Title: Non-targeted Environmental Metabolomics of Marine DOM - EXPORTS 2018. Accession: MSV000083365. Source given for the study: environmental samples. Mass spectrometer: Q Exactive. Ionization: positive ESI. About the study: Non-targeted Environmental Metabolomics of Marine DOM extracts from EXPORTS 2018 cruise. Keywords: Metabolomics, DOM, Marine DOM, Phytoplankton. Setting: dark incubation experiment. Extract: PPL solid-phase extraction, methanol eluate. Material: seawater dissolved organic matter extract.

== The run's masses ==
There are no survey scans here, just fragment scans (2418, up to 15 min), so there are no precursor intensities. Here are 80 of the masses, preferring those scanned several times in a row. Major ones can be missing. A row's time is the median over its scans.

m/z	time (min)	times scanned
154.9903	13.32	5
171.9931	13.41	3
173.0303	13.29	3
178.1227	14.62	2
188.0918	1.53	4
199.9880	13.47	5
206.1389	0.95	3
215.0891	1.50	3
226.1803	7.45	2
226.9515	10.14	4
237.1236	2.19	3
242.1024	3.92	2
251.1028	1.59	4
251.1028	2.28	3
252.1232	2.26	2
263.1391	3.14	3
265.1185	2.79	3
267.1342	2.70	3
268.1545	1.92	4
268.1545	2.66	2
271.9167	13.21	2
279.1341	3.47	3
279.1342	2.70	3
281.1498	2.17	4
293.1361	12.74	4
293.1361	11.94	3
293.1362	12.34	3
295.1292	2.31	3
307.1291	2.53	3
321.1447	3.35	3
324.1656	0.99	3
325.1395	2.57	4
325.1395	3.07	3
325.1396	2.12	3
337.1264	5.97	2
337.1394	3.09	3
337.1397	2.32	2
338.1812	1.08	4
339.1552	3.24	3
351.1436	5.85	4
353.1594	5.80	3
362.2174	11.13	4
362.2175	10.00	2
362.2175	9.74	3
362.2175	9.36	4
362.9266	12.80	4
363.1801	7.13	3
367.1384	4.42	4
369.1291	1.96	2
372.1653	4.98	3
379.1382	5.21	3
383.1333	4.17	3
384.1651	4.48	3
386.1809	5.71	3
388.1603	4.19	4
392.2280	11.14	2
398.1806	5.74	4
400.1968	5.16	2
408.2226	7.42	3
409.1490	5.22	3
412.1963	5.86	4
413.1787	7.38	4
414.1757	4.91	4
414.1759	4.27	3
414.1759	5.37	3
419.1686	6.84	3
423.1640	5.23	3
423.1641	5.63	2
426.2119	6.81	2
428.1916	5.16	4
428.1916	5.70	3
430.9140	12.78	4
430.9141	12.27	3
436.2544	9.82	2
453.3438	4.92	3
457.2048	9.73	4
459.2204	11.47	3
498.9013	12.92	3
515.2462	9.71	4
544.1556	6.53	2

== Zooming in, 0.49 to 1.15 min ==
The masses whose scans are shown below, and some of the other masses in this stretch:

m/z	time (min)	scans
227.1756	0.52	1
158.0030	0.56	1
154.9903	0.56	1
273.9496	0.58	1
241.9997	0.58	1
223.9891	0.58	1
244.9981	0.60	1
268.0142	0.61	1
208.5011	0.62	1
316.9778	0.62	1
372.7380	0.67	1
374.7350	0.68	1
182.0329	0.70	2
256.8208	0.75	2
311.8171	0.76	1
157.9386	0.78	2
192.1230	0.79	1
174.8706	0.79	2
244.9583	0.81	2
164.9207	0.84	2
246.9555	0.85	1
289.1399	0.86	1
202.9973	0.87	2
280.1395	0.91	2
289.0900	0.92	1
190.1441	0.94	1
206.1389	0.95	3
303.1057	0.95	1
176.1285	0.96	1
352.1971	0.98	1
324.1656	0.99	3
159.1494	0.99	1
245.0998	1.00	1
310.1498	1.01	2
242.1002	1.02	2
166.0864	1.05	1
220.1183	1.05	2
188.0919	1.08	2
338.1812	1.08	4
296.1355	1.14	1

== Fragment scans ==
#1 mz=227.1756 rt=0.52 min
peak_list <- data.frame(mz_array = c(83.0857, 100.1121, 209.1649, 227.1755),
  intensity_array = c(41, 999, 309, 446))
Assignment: The ion is C12H23N2O2+.
Peaks:
  227.1755 = precursor
  209.1649 = C12H21N2O+
  100.1121 = C6H14N+
  83.0857 = C6H11+

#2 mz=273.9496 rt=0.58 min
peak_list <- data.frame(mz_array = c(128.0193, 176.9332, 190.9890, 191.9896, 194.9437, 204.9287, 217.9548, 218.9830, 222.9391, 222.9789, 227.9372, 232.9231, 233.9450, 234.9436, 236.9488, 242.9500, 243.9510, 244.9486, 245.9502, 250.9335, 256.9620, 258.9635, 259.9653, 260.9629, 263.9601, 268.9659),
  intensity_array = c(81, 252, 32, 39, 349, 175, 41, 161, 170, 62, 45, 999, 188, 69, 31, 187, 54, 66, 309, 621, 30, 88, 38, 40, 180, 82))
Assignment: Likely inorganic or metal-containing ion.

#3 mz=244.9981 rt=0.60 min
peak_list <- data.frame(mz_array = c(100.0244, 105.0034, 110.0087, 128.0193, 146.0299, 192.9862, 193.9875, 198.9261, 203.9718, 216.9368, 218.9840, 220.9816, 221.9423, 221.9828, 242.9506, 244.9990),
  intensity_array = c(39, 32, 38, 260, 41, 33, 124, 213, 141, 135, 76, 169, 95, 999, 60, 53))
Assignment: Likely inorganic or metal-containing ion.

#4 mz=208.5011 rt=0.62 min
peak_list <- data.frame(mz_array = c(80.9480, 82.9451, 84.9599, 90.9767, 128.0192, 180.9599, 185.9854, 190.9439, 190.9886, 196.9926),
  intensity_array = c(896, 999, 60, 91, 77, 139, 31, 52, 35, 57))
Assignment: Likely inorganic or metal-containing ion.

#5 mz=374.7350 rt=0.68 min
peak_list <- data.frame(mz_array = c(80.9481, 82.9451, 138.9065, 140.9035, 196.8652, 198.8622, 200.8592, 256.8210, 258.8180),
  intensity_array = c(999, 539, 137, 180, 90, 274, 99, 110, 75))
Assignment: Likely inorganic or metal-containing ion.

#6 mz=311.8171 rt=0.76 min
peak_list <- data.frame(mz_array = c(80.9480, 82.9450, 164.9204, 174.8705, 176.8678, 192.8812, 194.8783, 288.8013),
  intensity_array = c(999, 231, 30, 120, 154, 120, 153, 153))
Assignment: Likely inorganic or metal-containing ion.

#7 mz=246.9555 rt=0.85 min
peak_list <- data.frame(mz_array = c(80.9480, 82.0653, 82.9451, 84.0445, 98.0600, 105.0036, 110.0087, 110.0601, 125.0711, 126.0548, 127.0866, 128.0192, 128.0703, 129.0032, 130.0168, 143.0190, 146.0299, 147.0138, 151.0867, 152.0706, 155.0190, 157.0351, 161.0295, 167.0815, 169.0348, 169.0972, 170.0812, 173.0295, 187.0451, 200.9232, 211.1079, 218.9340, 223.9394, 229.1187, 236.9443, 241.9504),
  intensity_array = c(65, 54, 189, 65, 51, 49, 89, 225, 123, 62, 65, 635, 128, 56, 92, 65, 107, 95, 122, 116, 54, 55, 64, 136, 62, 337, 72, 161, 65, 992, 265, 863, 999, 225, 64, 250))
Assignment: Likely inorganic or metal-containing ion.

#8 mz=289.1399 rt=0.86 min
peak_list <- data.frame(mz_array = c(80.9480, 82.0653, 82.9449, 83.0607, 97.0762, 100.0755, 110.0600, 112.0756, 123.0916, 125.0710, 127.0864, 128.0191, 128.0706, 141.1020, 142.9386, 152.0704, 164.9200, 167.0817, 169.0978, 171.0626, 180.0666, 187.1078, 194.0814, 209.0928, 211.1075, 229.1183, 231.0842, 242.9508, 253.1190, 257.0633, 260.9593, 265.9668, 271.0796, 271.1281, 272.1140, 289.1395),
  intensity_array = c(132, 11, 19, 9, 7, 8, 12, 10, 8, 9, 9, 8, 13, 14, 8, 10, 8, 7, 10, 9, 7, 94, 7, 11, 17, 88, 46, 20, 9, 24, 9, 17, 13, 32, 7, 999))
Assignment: Best ion formula, uncertain: C12H21N2O6+.

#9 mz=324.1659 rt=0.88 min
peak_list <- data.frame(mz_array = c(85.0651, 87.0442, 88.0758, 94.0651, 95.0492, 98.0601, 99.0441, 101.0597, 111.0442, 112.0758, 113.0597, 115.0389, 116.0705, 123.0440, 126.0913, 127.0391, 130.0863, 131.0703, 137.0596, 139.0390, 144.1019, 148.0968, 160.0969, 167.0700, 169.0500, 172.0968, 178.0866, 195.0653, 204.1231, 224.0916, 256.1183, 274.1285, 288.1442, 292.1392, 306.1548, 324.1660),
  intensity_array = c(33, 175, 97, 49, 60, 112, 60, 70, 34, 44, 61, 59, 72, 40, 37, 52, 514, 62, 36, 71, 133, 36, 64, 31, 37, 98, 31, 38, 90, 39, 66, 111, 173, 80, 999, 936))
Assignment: Likely formula C13H25NO8 ([M+H]+, ion C13H26NO8+).
Peaks:
  324.1660 = precursor
  306.1548 = C13H24NO7+
  292.1392 = C12H22NO7+
  288.1442 = C13H22NO6+
  274.1285 = C12H20NO6+
  256.1183 = C12H18NO5+
  204.1231 = C9H18NO4+
  172.0968 = C8H14NO3+
  160.0969 = C7H14NO3+
  144.1019 = C7H14NO2+
  139.0390 = C7H7O3+
  131.0703 = C6H11O3+
  130.0863 = C6H12NO2+
  127.0391 = C6H7O3+
  123.0440 = C7H7O2+
  116.0705 = C5H10NO2+
  115.0389 = C5H7O3+
  113.0597 = C6H9O2+
  112.0758 = C6H10NO+
  101.0597 = C5H9O2+
  99.0441 = C5H7O2+
  98.0601 = C5H8NO+
  95.0492 = C6H7O+
  94.0651 = C6H8N+
  88.0758 = C4H10NO+
  87.0442 = C4H7O2+

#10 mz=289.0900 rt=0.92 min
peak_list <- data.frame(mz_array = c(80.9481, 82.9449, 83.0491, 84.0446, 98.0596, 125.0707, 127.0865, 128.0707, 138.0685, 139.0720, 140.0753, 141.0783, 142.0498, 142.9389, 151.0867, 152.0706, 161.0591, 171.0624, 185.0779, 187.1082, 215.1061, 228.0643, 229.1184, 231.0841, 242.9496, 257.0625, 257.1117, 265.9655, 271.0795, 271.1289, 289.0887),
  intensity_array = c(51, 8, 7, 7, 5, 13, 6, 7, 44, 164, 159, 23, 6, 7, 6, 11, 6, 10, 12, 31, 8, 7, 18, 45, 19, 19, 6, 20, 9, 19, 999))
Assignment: Low-mass fragments fit 152.0706 C8H10NO2+, 125.0707 C6H9N2O+.

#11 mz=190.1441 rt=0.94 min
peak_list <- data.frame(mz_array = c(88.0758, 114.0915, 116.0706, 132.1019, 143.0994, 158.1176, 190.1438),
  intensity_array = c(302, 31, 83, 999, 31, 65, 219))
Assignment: Likely formula C9H19NO3 ([M+H]+, ion C9H20NO3+).
Peaks:
  190.1438 = precursor
  158.1176 = C8H16NO2+
  132.1019 = C6H14NO2+
  116.0706 = C5H10NO2+
  88.0758 = C4H10NO+
Chance of each structure for C9H19NO3 [M+H]+:
  4-[bis(2-hydroxyethyl)amino]pentan-2-one, CC(=O)CC(C)N(CCO)CCO, p=6%
  4-(dimethylamino)-6-methoxy-2-methyloxan-3-ol, COC1CC(N(C)C)C(O)C(C)O1, p=5%
  not listed, p=89%

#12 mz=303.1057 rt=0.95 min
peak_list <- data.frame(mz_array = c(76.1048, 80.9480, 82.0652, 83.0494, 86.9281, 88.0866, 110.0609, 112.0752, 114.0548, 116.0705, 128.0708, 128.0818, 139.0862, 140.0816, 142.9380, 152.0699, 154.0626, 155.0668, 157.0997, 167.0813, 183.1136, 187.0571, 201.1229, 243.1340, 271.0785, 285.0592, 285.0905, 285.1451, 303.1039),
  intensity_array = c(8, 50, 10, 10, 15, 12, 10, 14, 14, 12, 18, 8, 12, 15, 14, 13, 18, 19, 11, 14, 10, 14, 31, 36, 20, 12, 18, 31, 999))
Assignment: Losses from the precursor: CH4O to 271.0785. Low-mass fragments fit 167.0813 C8H11N2O2+, 140.0816 C6H10N3O+, 139.0862 C7H11N2O+, 128.0818 C5H10N3O+, 128.0708 C6H10NO2+, 116.0705 C5H10NO2+, 114.0548 C5H8NO2+, 88.0866 C3H10N3+, 83.0494 C5H7O+, 82.0652 C5H8N+.

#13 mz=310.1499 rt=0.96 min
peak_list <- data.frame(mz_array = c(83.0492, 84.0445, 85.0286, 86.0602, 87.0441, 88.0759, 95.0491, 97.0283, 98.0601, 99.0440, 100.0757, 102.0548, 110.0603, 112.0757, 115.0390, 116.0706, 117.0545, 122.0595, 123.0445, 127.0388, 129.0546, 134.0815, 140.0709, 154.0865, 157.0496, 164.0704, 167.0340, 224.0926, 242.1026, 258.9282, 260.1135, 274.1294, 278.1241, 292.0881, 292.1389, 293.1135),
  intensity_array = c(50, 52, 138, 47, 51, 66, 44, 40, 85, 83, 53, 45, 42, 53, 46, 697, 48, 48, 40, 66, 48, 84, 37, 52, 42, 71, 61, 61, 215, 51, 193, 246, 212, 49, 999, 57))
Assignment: Likely formula C12H23NO8 ([M+H]+, ion C12H24NO8+).
Peaks:
  292.1389 = C12H22NO7+
  278.1241 = C11H20NO7+
  274.1294 = C12H20NO6+
  260.1135 = C11H18NO6+
  242.1026 = C11H16NO5+
  224.0926 = C11H14NO4+
  167.0340 = C8H7O4+
  164.0704 = C9H10NO2+
  157.0496 = C7H9O4+
  154.0865 = C8H12NO2+
  134.0815 = C5H12NO3+
  129.0546 = C6H9O3+
  127.0388 = C6H7O3+
  123.0445 = C7H7O2+
  122.0595 = C7H8NO+
  117.0545 = C5H9O3+
  116.0706 = C5H10NO2+
  115.0390 = C5H7O3+
  112.0757 = C6H10NO+
  110.0603 = C6H8NO+
  102.0548 = C4H8NO2+
  100.0757 = C5H10NO+
  99.0440 = C5H7O2+
  98.0601 = C5H8NO+
  97.0283 = C5H5O2+
  95.0491 = C6H7O+
  88.0759 = C4H10NO+
  87.0441 = C4H7O2+
  86.0602 = C4H8NO+
  85.0286 = C4H5O2+
  84.0445 = C4H6NO+
  83.0492 = C5H7O+

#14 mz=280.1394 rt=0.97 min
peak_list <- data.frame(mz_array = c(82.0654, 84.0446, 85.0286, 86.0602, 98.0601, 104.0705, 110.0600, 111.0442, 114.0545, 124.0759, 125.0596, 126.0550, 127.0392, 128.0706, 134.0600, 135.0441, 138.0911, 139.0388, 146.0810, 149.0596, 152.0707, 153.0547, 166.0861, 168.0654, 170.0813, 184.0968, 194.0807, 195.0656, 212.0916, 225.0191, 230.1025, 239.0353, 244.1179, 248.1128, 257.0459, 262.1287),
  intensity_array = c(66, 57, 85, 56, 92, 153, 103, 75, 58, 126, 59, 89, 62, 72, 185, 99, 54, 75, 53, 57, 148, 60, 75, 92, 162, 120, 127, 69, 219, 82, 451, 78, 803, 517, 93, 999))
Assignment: Likely formula C11H21NO7 ([M+H]+, ion C11H22NO7+).
Peaks:
  262.1287 = C11H20NO6+
  248.1128 = C10H18NO6+
  244.1179 = C11H18NO5+
  230.1025 = C10H16NO5+
  212.0916 = C10H14NO4+
  195.0656 = C10H11O4+
  194.0807 = C10H12NO3+
  184.0968 = C9H14NO3+
  170.0813 = C8H12NO3+
  168.0654 = C8H10NO3+
  166.0861 = C9H12NO2+
  153.0547 = C8H9O3+
  152.0707 = C8H10NO2+
  149.0596 = C9H9O2+
  146.0810 = C6H12NO3+
  139.0388 = C7H7O3+
  138.0911 = C8H12NO+
  135.0441 = C8H7O2+
  134.0600 = C8H8NO+
  128.0706 = C6H10NO2+
  127.0392 = C6H7O3+
  126.0550 = C6H8NO2+
  125.0596 = C7H9O2+
  124.0759 = C7H10NO+
  114.0545 = C5H8NO2+
  111.0442 = C6H7O2+
  110.0600 = C6H8NO+
  104.0705 = C4H10NO2+
  98.0601 = C5H8NO+
  86.0602 = C4H8NO+
  85.0286 = C4H5O2+
  84.0446 = C4H6NO+
  82.0654 = C5H8N+

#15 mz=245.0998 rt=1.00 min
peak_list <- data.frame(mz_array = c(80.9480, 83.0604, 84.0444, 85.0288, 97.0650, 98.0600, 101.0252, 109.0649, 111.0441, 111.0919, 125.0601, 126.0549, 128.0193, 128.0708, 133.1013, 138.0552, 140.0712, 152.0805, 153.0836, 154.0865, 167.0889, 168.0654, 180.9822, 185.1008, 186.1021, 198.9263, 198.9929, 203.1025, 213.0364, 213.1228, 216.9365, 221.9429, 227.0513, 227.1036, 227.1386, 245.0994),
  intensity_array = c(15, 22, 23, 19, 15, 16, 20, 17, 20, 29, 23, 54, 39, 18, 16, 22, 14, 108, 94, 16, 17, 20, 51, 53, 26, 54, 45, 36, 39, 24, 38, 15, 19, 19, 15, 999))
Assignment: Low-mass fragments fit 168.0654 C8H10NO3+, 138.0552 C7H8NO2+, 133.1013 C10H13+, 128.0708 C6H10NO2+, 126.0549 C6H8NO2+, 111.0919 C6H11N2+, 109.0649 C7H9O+, 98.0600 C5H8NO+, 84.0444 C4H6NO+, 83.0604 C4H7N2+. Often a marker: 84.0444 (glutamate or glutamine fragment); isomers are possible.

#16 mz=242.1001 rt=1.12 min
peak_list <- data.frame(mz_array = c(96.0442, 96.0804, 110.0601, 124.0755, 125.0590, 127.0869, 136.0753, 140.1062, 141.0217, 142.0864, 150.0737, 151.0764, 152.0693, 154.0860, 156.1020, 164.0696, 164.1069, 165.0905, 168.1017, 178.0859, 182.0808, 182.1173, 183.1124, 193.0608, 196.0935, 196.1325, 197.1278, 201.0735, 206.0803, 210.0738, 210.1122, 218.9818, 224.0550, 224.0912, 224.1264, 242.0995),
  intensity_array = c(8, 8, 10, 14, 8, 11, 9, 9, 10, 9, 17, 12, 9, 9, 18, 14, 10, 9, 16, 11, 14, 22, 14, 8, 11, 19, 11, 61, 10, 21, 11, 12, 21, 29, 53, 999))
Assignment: Best ion formula, uncertain: C9H17NNaO5+.

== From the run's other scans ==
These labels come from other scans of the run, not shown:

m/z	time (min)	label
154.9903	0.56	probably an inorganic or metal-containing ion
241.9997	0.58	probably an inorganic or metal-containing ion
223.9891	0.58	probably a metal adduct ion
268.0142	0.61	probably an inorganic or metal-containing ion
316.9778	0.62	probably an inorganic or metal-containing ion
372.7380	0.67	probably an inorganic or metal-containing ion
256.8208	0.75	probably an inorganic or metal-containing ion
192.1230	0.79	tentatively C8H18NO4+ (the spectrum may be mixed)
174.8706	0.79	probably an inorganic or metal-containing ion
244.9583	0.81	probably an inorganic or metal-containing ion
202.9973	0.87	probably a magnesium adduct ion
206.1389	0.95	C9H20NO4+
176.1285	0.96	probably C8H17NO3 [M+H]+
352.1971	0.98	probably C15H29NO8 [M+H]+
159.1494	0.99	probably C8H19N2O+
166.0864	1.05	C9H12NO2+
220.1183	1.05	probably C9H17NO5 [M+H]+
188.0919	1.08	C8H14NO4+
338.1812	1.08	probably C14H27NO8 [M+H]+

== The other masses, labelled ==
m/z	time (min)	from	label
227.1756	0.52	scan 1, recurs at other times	C12H23N2O2+ (perhaps background, or a peak's tail)
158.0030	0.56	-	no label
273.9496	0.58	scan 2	probably an inorganic or metal-containing ion
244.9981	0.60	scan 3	probably an inorganic or metal-containing ion
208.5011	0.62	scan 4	probably an inorganic or metal-containing ion
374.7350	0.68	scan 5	probably an inorganic or metal-containing ion
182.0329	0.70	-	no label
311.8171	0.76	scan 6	probably an inorganic or metal-containing ion
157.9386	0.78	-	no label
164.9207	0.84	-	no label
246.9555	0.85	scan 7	probably an inorganic or metal-containing ion
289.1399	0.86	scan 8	tentatively C12H21N2O6+
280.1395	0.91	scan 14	probably C11H21NO7 [M+H]+
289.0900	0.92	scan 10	no label
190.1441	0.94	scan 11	probably C9H19NO3 [M+H]+
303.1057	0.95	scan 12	no label
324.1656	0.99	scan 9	probably C13H25NO8 [M+H]+
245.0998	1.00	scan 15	no label
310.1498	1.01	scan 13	probably C12H23NO8 [M+H]+
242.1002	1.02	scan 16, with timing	probably [M+Na]+ of the molecule that gives 220.1183 (C9H17NO5)
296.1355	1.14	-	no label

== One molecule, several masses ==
- At 1.05 min, 2 masses probably come from one molecule, C9H17NO5: 220.1183 [M+H]+ and 242.1002 [M+Na]+.